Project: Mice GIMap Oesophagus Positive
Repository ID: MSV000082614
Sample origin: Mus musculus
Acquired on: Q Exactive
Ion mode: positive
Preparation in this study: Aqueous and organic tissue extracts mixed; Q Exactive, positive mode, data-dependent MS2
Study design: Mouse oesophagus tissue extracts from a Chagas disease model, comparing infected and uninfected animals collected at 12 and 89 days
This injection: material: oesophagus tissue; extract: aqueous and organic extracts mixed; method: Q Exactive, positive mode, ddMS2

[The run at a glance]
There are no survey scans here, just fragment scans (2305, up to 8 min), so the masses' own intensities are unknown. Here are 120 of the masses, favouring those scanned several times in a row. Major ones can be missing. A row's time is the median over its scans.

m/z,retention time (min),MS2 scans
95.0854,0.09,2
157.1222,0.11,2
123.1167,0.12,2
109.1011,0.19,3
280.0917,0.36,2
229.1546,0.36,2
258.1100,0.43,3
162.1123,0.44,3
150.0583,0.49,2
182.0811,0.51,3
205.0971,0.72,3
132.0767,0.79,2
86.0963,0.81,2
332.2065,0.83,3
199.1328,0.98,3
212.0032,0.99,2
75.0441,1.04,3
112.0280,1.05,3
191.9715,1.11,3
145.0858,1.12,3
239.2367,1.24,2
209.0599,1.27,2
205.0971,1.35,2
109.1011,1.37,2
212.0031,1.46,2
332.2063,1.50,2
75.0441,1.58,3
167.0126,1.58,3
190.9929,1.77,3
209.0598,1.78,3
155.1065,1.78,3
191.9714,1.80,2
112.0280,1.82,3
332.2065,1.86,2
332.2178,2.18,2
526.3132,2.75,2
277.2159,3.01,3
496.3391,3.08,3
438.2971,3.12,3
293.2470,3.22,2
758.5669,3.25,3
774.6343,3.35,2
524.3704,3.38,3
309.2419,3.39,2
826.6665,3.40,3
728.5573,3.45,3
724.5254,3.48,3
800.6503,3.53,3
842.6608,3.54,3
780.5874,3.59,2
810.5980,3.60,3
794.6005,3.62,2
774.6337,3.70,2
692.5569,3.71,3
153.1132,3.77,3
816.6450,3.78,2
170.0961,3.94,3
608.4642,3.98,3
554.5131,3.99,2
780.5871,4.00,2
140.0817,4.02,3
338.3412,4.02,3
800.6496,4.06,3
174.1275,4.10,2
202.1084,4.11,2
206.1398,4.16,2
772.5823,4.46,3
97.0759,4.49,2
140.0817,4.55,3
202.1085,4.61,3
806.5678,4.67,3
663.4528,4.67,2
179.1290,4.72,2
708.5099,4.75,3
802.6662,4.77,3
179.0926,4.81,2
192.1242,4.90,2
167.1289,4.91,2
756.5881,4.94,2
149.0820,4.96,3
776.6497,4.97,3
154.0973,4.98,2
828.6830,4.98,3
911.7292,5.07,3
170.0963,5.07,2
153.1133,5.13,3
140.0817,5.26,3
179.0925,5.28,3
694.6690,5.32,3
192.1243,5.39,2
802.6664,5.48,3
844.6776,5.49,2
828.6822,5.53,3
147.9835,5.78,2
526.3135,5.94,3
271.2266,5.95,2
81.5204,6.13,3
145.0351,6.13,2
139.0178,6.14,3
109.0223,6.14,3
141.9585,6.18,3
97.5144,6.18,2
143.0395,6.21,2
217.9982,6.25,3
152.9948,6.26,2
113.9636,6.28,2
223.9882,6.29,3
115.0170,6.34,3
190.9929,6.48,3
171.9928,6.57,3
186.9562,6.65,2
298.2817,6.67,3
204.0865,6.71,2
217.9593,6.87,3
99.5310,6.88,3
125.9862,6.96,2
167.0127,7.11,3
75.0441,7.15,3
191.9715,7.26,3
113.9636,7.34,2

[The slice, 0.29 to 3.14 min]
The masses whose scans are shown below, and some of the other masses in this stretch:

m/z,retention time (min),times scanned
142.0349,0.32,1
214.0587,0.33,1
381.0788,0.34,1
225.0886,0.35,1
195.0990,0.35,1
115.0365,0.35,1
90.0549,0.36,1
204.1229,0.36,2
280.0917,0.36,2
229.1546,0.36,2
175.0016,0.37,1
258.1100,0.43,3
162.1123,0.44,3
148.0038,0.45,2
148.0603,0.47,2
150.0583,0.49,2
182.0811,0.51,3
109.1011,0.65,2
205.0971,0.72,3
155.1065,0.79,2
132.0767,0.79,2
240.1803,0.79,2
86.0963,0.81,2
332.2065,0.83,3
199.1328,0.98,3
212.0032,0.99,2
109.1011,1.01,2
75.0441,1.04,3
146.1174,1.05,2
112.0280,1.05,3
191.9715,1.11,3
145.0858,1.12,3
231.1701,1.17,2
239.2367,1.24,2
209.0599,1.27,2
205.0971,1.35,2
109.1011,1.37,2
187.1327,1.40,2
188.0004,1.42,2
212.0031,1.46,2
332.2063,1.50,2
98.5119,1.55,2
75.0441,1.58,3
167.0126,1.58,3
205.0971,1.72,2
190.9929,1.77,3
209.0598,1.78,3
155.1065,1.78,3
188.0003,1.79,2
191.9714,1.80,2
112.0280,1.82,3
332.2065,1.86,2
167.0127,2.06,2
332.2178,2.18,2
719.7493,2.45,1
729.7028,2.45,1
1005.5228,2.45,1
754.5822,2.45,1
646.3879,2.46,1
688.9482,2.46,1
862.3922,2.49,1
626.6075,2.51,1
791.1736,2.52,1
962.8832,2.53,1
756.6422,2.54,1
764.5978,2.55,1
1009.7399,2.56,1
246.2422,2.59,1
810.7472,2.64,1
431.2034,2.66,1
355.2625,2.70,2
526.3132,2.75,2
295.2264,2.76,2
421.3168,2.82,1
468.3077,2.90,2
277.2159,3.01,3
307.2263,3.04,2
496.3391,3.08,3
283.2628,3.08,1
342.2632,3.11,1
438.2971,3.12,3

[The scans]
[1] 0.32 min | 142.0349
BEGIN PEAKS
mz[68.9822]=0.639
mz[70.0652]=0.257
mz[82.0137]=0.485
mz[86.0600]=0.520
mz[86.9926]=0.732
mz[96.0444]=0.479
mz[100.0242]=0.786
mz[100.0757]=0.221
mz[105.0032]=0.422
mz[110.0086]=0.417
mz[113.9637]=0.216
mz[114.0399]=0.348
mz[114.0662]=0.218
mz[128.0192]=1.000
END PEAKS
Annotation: Reads as magnesium adduct ion (MgC4H8NO3+).

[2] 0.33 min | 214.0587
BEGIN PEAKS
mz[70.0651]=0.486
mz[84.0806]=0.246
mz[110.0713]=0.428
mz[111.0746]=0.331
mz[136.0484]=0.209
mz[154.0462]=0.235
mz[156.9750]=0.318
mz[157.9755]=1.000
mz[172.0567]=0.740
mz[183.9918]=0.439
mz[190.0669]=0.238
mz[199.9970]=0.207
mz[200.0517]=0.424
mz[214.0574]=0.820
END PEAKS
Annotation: Tentative composition C6H13KN3O3+. Another ion of the same compound would help confirm this.

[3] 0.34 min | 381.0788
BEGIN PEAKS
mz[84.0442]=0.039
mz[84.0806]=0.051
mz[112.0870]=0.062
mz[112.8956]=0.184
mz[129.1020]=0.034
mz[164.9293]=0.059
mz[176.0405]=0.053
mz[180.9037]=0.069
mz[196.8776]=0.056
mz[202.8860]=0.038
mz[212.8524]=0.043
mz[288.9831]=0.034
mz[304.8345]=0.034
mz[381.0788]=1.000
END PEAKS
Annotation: Likely inorganic or metal-containing ion. A better scan would help confirm this.

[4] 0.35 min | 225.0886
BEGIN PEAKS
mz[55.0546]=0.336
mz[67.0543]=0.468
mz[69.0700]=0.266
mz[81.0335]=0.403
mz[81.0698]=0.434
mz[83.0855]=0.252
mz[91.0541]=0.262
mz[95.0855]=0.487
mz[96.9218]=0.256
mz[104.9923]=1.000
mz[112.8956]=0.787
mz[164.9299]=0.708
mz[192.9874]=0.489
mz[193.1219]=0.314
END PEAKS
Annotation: Fragments with one fitting formula: 95.0855 C7H11+, 91.0541 C7H7+, 83.0855 C6H11+, 81.0698 C6H9+, 81.0335 C5H5O+, 69.0700 C5H9+, 67.0543 C5H7+, 55.0546 C4H7+. Commonly read as 91.0541 (benzyl or tropylium), though other structures fit. Formula: undetermined. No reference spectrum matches.

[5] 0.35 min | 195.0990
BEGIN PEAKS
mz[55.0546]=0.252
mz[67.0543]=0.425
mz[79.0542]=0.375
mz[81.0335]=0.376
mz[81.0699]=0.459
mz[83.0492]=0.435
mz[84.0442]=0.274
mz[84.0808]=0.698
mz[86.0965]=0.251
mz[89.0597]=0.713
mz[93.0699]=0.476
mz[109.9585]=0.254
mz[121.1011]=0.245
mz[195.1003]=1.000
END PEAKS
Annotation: Fragments with one fitting formula: 89.0597 C4H9O2+, 86.0965 C5H12N+, 84.0808 C5H10N+, 83.0492 C5H7O+, 81.0699 C6H9+, 67.0543 C5H7+, 55.0546 C4H7+. Commonly read as 89.0597 (polyethylene glycol unit), 86.0965 (leucine or isoleucine immonium), 84.0808 (lysine or pipecolate immonium), though other structures fit. Formula: undetermined. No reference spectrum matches.

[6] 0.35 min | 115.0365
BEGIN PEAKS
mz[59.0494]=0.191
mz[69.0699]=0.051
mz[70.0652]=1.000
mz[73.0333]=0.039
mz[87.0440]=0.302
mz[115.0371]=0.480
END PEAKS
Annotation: Fragments with one fitting formula: 59.0494 C3H7O+. Formula: undetermined. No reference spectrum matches.

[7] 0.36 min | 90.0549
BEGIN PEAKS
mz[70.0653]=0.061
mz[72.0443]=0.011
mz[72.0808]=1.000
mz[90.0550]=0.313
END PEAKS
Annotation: The ion is C3H8NO2+. Much of the strong signal is not assigned to this ion.

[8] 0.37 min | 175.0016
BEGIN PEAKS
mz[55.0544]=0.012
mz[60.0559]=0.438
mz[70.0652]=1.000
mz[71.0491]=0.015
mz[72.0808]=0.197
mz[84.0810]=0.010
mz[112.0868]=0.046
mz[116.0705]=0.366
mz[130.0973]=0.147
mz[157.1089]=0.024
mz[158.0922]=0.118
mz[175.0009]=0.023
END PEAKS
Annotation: Formula: undetermined. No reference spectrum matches.

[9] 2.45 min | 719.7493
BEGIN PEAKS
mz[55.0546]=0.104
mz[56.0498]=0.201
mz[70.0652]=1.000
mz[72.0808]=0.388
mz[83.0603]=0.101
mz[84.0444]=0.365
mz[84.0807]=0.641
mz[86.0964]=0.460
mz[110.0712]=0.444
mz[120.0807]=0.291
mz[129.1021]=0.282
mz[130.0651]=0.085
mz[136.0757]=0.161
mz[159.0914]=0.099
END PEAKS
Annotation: Fragments with one fitting formula: 159.0914 C10H11N2+, 136.0757 C8H10NO+, 130.0651 C9H8N+, 129.1021 C6H13N2O+, 120.0807 C8H10N+, 110.0712 C5H8N3+, 86.0964 C5H12N+, 84.0807 C5H10N+, 84.0444 C4H6NO+, 83.0603 C4H7N2+, 72.0808 C4H10N+, 70.0652 C4H8N+, 56.0498 C3H6N+, 55.0546 C4H7+. Commonly read as 136.0757 (tyrosine immonium), 120.0807 (phenylalanine immonium), 110.0712 (histidine immonium), though other structures fit. Tentative formulas, best first: C46H95N4O+, score 0.24. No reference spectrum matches.

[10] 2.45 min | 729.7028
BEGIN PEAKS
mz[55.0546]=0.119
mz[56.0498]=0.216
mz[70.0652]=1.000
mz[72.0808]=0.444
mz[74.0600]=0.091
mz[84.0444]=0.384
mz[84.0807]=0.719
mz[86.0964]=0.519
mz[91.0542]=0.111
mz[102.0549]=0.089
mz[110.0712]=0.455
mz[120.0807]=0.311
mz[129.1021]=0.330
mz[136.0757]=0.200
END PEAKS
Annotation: Fragments with one fitting formula: 136.0757 C8H10NO+, 129.1021 C6H13N2O+, 120.0807 C8H10N+, 110.0712 C5H8N3+, 102.0549 C4H8NO2+, 91.0542 C7H7+, 86.0964 C5H12N+, 84.0807 C5H10N+, 84.0444 C4H6NO+, 74.0600 C3H8NO+, 72.0808 C4H10N+, 70.0652 C4H8N+, 56.0498 C3H6N+, 55.0546 C4H7+. Commonly read as 136.0757 (tyrosine immonium), 120.0807 (phenylalanine immonium), 110.0712 (histidine immonium), though other structures fit. Formula: undetermined. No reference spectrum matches.

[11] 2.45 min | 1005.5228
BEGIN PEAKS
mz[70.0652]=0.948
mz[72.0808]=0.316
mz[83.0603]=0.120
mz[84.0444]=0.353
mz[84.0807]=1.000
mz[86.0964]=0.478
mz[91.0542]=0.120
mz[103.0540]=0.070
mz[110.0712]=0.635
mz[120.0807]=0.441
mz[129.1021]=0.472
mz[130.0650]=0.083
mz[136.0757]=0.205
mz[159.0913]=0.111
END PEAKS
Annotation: Fragments with one fitting formula: 159.0913 C10H11N2+, 136.0757 C8H10NO+, 130.0650 C9H8N+, 129.1021 C6H13N2O+, 120.0807 C8H10N+, 110.0712 C5H8N3+, 103.0540 C8H7+, 91.0542 C7H7+, 86.0964 C5H12N+, 84.0807 C5H10N+, 84.0444 C4H6NO+, 83.0603 C4H7N2+, 72.0808 C4H10N+, 70.0652 C4H8N+. Commonly read as 136.0757 (tyrosine immonium), 120.0807 (phenylalanine immonium), 110.0712 (histidine immonium), though other structures fit. Formula: undetermined. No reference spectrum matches.

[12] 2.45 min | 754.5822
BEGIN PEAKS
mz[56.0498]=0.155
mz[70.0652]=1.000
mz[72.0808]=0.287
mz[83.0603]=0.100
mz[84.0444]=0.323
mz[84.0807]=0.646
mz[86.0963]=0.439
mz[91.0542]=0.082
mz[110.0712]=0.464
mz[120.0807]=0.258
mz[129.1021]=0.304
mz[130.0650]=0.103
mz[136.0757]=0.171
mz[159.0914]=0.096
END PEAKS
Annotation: Fragments with one fitting formula: 159.0914 C10H11N2+, 136.0757 C8H10NO+, 130.0650 C9H8N+, 129.1021 C6H13N2O+, 120.0807 C8H10N+, 110.0712 C5H8N3+, 91.0542 C7H7+, 86.0963 C5H12N+, 84.0807 C5H10N+, 84.0444 C4H6NO+, 83.0603 C4H7N2+, 72.0808 C4H10N+, 70.0652 C4H8N+, 56.0498 C3H6N+. Commonly read as 136.0757 (tyrosine immonium), 120.0807 (phenylalanine immonium), 110.0712 (histidine immonium), though other structures fit. Formula: undetermined. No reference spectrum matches.

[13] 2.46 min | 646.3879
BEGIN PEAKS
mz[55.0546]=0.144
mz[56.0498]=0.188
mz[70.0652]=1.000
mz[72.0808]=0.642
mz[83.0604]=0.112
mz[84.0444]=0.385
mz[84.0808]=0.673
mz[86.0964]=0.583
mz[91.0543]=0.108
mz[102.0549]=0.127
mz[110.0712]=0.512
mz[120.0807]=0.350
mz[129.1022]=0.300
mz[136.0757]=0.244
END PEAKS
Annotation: Fragments with one fitting formula: 136.0757 C8H10NO+, 129.1022 C6H13N2O+, 120.0807 C8H10N+, 110.0712 C5H8N3+, 102.0549 C4H8NO2+, 91.0543 C7H7+, 86.0964 C5H12N+, 84.0808 C5H10N+, 84.0444 C4H6NO+, 83.0604 C4H7N2+, 72.0808 C4H10N+, 70.0652 C4H8N+, 56.0498 C3H6N+, 55.0546 C4H7+. Commonly read as 136.0757 (tyrosine immonium), 120.0807 (phenylalanine immonium), 110.0712 (histidine immonium), though other structures fit. Formula: undetermined. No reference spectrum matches.

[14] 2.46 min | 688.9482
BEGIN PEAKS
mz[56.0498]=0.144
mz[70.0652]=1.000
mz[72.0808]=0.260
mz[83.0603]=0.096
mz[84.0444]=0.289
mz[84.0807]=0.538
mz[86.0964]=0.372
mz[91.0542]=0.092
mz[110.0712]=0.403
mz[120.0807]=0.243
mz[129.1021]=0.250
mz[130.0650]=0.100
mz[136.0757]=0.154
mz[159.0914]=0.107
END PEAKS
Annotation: Fragments with one fitting formula: 159.0914 C10H11N2+, 136.0757 C8H10NO+, 130.0650 C9H8N+, 129.1021 C6H13N2O+, 120.0807 C8H10N+, 110.0712 C5H8N3+, 91.0542 C7H7+, 86.0964 C5H12N+, 84.0807 C5H10N+, 84.0444 C4H6NO+, 83.0603 C4H7N2+, 72.0808 C4H10N+, 70.0652 C4H8N+, 56.0498 C3H6N+. Commonly read as 136.0757 (tyrosine immonium), 120.0807 (phenylalanine immonium), 110.0712 (histidine immonium), though other structures fit. Formula: undetermined. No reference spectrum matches.

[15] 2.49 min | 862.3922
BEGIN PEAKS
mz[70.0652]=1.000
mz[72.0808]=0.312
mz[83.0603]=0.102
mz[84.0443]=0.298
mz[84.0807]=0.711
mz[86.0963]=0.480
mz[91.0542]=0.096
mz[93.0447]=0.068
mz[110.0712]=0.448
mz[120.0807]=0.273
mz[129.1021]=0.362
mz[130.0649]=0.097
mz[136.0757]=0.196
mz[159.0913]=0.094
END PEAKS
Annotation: Fragments with one fitting formula: 159.0913 C10H11N2+, 136.0757 C8H10NO+, 130.0649 C9H8N+, 129.1021 C6H13N2O+, 120.0807 C8H10N+, 110.0712 C5H8N3+, 93.0447 C5H5N2+, 91.0542 C7H7+, 86.0963 C5H12N+, 84.0807 C5H10N+, 84.0443 C4H6NO+, 83.0603 C4H7N2+, 72.0808 C4H10N+, 70.0652 C4H8N+. Commonly read as 136.0757 (tyrosine immonium), 120.0807 (phenylalanine immonium), 110.0712 (histidine immonium), though other structures fit. Formula: undetermined. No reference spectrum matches.

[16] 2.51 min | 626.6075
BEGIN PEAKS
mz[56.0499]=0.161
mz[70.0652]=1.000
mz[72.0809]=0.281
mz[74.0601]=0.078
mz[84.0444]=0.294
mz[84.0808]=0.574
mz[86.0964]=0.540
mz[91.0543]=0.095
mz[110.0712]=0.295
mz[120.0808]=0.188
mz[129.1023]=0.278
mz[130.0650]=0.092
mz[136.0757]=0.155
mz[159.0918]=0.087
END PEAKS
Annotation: Fragments with one fitting formula: 136.0757 C8H10NO+, 130.0650 C9H8N+, 120.0808 C8H10N+, 91.0543 C7H7+, 86.0964 C5H12N+, 84.0808 C5H10N+, 84.0444 C4H6NO+, 74.0601 C3H8NO+, 72.0809 C4H10N+, 70.0652 C4H8N+, 56.0499 C3H6N+. Commonly read as 136.0757 (tyrosine immonium), 120.0808 (phenylalanine immonium), 84.0808 (lysine or pipecolate immonium), though other structures fit. Tentative formulas, best first: C39H80NO4+, score 0.74. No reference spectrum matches.

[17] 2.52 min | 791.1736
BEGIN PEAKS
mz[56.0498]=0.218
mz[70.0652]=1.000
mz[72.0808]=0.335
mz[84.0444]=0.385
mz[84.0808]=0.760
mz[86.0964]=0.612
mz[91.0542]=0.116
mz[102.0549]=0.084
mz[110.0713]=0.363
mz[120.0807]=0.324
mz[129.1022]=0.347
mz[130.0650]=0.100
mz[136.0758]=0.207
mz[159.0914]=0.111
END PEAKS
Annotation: Fragments with one fitting formula: 159.0914 C10H11N2+, 136.0758 C8H10NO+, 130.0650 C9H8N+, 129.1022 C6H13N2O+, 120.0807 C8H10N+, 110.0713 C5H8N3+, 102.0549 C4H8NO2+, 91.0542 C7H7+, 86.0964 C5H12N+, 84.0808 C5H10N+, 84.0444 C4H6NO+, 72.0808 C4H10N+, 70.0652 C4H8N+, 56.0498 C3H6N+. Commonly read as 136.0758 (tyrosine immonium), 120.0807 (phenylalanine immonium), 110.0713 (histidine immonium), though other structures fit. Formula: undetermined. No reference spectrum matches.

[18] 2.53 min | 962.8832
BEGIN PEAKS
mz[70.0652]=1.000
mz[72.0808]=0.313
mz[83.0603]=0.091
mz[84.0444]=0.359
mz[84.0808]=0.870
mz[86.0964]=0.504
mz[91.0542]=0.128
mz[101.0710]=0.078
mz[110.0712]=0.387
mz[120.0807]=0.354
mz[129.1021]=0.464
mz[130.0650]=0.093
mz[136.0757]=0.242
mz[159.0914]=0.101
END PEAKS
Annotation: Fragments with one fitting formula: 159.0914 C10H11N2+, 136.0757 C8H10NO+, 130.0650 C9H8N+, 129.1021 C6H13N2O+, 120.0807 C8H10N+, 110.0712 C5H8N3+, 101.0710 C4H9N2O+, 91.0542 C7H7+, 86.0964 C5H12N+, 84.0808 C5H10N+, 84.0444 C4H6NO+, 83.0603 C4H7N2+, 72.0808 C4H10N+, 70.0652 C4H8N+. Commonly read as 136.0757 (tyrosine immonium), 120.0807 (phenylalanine immonium), 110.0712 (histidine immonium), though other structures fit. Formula: undetermined. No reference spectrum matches.

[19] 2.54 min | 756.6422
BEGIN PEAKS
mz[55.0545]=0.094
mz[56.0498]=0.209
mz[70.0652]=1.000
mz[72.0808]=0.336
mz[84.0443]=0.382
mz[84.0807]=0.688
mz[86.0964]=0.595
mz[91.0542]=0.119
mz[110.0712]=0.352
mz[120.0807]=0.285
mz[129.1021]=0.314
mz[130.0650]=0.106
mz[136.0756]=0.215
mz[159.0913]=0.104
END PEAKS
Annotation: Fragments with one fitting formula: 159.0913 C10H11N2+, 136.0756 C8H10NO+, 130.0650 C9H8N+, 129.1021 C6H13N2O+, 120.0807 C8H10N+, 110.0712 C5H8N3+, 91.0542 C7H7+, 86.0964 C5H12N+, 84.0807 C5H10N+, 84.0443 C4H6NO+, 72.0808 C4H10N+, 70.0652 C4H8N+, 56.0498 C3H6N+, 55.0545 C4H7+. Commonly read as 136.0756 (tyrosine immonium), 120.0807 (phenylalanine immonium), 110.0712 (histidine immonium), though other structures fit. Tentative formulas, best first: C47H86N3O2S+, score 0.11. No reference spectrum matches.

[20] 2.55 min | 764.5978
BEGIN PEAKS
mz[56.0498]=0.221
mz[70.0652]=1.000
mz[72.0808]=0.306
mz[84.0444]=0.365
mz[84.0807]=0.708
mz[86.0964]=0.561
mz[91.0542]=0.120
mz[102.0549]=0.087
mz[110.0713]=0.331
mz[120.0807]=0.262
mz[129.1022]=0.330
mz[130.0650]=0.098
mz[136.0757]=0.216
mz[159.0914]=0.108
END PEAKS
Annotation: Fragments with one fitting formula: 159.0914 C10H11N2+, 136.0757 C8H10NO+, 130.0650 C9H8N+, 129.1022 C6H13N2O+, 120.0807 C8H10N+, 110.0713 C5H8N3+, 102.0549 C4H8NO2+, 91.0542 C7H7+, 86.0964 C5H12N+, 84.0807 C5H10N+, 84.0444 C4H6NO+, 72.0808 C4H10N+, 70.0652 C4H8N+, 56.0498 C3H6N+. Commonly read as 136.0757 (tyrosine immonium), 120.0807 (phenylalanine immonium), 110.0713 (histidine immonium), though other structures fit. Formula: undetermined. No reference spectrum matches.

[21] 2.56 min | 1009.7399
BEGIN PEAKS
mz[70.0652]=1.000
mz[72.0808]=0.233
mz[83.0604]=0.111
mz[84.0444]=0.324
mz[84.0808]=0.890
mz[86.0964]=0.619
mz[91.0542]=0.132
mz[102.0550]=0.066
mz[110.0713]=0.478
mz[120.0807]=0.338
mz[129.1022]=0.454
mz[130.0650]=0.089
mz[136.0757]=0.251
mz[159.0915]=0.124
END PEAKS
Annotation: Fragments with one fitting formula: 159.0915 C10H11N2+, 136.0757 C8H10NO+, 130.0650 C9H8N+, 129.1022 C6H13N2O+, 120.0807 C8H10N+, 110.0713 C5H8N3+, 102.0550 C4H8NO2+, 91.0542 C7H7+, 86.0964 C5H12N+, 84.0808 C5H10N+, 84.0444 C4H6NO+, 83.0604 C4H7N2+, 72.0808 C4H10N+, 70.0652 C4H8N+. Commonly read as 136.0757 (tyrosine immonium), 120.0807 (phenylalanine immonium), 110.0713 (histidine immonium), though other structures fit. Formula: undetermined. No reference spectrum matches.

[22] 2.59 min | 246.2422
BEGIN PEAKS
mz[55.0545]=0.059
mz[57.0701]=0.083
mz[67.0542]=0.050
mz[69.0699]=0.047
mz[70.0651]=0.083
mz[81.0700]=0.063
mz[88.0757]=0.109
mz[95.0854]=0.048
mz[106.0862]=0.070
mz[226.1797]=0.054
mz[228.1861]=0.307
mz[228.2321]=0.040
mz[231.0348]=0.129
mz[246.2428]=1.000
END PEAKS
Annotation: The ion is C14H32NO2+.
Annotated peaks:
- 55.0545 C4H7+
- 57.0701 C4H9+
- 67.0542 C5H7+
- 69.0699 C5H9+
- 81.0700 C6H9+
- 95.0854 C7H11+
- 228.2321 C14H30NO+ (loss of H2O)
- 246.2428 C14H32NO2+ (precursor)

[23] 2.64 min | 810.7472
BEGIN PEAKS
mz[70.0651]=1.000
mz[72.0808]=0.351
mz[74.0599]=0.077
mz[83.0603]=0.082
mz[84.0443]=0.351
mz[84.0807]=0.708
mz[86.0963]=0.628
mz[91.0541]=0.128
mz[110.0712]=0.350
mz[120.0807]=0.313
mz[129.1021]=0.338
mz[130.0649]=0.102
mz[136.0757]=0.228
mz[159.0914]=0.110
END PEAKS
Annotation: Fragments with one fitting formula: 159.0914 C10H11N2+, 136.0757 C8H10NO+, 130.0649 C9H8N+, 129.1021 C6H13N2O+, 120.0807 C8H10N+, 110.0712 C5H8N3+, 91.0541 C7H7+, 86.0963 C5H12N+, 84.0807 C5H10N+, 84.0443 C4H6NO+, 83.0603 C4H7N2+, 74.0599 C3H8NO+, 72.0808 C4H10N+, 70.0651 C4H8N+. Commonly read as 136.0757 (tyrosine immonium), 120.0807 (phenylalanine immonium), 110.0712 (histidine immonium), though other structures fit. Formula: undetermined. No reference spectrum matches.

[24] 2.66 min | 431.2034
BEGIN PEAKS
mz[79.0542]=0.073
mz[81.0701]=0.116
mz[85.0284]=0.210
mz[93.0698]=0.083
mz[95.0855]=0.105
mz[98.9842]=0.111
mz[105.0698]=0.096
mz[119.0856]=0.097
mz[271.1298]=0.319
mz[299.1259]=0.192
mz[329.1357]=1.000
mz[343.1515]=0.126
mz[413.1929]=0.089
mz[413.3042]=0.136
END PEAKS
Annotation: Ion C22H32NaO7+, likely [M+Na]+ of C22H32O7; structure open.
Annotated peaks:
- 79.0542 C6H7+
- 81.0701 C6H9+
- 85.0284 C4H5O2+
- 93.0698 C7H9+
- 95.0855 C7H11+
- 105.0698 C8H9+
- 119.0856 C9H11+
- 271.1298 C15H20NaO3+
- 299.1259 C16H20NaO4+
- 329.1357 C17H22NaO5+
- 343.1515 C18H24NaO5+ (loss of C4H8O2)
- 413.1929 C22H30NaO6+ (loss of H2O)

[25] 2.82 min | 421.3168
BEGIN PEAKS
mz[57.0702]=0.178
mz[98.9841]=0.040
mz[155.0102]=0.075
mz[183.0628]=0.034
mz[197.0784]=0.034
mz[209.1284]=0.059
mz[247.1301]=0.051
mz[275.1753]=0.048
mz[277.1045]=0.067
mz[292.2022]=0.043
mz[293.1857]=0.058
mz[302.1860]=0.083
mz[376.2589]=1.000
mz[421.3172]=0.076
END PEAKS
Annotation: Tentative composition C23H41N4O3+.
Annotated peaks:
- 57.0702 C4H9+
- 209.1284 C11H17N2O2+
- 275.1753 C16H23N2O2+
- 292.2022 C16H26N3O2+
- 293.1857 C16H25N2O3+
- 376.2589 C21H34N3O3+ (loss of C2H7N)
- 421.3172 C23H41N4O3+ (precursor)

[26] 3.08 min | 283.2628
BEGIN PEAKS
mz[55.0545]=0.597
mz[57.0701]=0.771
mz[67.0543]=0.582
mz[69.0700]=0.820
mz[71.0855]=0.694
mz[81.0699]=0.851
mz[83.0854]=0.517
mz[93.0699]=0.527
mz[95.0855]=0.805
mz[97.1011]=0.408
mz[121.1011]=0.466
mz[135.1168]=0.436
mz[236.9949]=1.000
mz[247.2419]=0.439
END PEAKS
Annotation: Ion C18H35O2+, likely [M+H]+ of C18H34O2; structure open.
Annotated peaks:
- 55.0545 C4H7+
- 57.0701 C4H9+
- 67.0543 C5H7+
- 69.0700 C5H9+
- 71.0855 C5H11+
- 81.0699 C6H9+
- 83.0854 C6H11+
- 93.0699 C7H9+
- 95.0855 C7H11+
- 97.1011 C7H13+
- 121.1011 C9H13+
- 135.1168 C10H15+
- 247.2419 C18H31+ (loss of 2 H2O)

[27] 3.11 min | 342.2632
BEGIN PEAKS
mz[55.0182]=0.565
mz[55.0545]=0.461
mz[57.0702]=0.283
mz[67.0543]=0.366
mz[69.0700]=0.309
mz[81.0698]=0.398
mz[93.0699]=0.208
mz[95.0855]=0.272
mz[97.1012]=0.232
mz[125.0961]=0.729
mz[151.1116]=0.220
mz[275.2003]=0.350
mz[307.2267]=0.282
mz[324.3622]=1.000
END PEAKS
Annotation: Ion C19H36NO4+, likely [M+NH4]+ of C19H32O4; structure open.
Structure candidates for C19H32O4 [M+NH4]+, most likely first:
- methyl 9-oxo-11-(3-pentyloxiran-2-ylidene)undecanoate, CCCCCC1OC1=CCC(=O)CCCCCCCC(=O)OC (6%)
- other (94%)
Annotated peaks:
- 55.0182 C3H3O+
- 55.0545 C4H7+
- 57.0702 C4H9+
- 67.0543 C5H7+
- 69.0700 C5H9+
- 81.0698 C6H9+
- 93.0699 C7H9+
- 95.0855 C7H11+
- 97.1012 C7H13+
- 125.0961 C8H13O+
- 151.1116 C10H15O+
- 275.2003 C18H27O2+
- 307.2267 C19H31O3+ (loss of H2O + NH3)

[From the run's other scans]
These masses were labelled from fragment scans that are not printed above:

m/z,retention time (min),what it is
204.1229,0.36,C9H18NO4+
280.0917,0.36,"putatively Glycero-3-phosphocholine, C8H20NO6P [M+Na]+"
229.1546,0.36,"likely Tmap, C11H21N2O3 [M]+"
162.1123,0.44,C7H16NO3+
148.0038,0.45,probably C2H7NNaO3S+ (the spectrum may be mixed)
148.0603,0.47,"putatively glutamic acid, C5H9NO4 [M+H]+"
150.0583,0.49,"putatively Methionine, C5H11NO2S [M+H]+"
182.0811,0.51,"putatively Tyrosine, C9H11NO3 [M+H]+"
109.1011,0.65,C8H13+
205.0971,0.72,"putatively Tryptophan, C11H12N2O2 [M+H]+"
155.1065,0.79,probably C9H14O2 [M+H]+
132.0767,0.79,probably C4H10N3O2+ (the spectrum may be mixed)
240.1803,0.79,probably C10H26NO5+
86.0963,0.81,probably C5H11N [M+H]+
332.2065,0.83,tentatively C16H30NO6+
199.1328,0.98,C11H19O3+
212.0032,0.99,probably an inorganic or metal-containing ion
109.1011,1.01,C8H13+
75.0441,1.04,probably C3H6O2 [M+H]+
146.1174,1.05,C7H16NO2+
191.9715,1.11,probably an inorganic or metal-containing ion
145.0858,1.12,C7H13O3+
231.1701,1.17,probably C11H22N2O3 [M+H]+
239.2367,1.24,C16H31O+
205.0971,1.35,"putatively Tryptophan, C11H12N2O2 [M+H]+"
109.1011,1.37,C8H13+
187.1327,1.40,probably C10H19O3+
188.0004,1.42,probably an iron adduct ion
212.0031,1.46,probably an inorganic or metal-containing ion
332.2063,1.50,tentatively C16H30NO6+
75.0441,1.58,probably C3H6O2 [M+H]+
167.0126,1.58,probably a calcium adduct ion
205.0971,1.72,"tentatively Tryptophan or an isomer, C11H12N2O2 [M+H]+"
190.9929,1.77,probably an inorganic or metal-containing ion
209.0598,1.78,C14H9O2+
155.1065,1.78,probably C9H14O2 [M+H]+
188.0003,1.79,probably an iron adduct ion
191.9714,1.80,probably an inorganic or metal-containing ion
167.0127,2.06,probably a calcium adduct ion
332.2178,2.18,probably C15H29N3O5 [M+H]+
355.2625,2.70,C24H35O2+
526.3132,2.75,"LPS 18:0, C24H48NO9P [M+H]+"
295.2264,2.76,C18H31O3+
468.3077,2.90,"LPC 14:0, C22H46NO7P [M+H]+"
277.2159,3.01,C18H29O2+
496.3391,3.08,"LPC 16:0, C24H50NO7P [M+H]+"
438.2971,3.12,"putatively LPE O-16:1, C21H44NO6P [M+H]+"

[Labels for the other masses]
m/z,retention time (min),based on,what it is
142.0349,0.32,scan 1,probably a magnesium adduct ion
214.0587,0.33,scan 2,tentatively C6H13KN3O3+
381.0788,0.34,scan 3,probably an inorganic or metal-containing ion
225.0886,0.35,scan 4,no label
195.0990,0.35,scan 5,no label
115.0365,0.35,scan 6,no label
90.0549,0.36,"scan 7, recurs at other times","probably C3H8NO2+ (the spectrum may be mixed) (perhaps background, or a peak's tail)"
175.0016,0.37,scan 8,no label
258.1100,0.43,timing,probably [M+H]+ of the molecule that gives 280.0917 (putatively Glycero-3-phosphocholine)
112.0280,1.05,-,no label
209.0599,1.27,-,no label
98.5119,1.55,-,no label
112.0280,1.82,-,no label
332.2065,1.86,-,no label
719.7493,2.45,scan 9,no label
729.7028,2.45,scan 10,no label
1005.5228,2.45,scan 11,no label
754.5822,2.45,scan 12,no label
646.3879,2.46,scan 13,no label
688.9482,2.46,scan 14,no label
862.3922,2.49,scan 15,no label
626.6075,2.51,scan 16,no label
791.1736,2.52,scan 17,no label
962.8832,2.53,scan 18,no label
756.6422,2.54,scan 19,no label
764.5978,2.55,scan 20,no label
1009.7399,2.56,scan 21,no label
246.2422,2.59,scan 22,C14H32NO2+
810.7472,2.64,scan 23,no label
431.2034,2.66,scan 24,probably C22H32O7 [M+Na]+
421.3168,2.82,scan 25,tentatively C23H41N4O3+
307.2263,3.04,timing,probably [M+H-H2O]+ of the molecule that gives 342.2632 (C19H32O4)
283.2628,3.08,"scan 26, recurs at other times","probably C18H34O2 [M+H]+ (perhaps background, or a peak's tail)"
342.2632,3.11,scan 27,probably C19H32O4 [M+NH4]+

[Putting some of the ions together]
- At 0.36 min, 2 masses probably come from one molecule, putatively Glycero-3-phosphocholine (C8H20NO6P): 280.0917 [M+Na]+ and 258.1100 [M+H]+.
- At 3.11 min, 2 masses probably come from one molecule, C19H32O4: 342.2632 [M+NH4]+ and 307.2263 [M+H-H2O]+.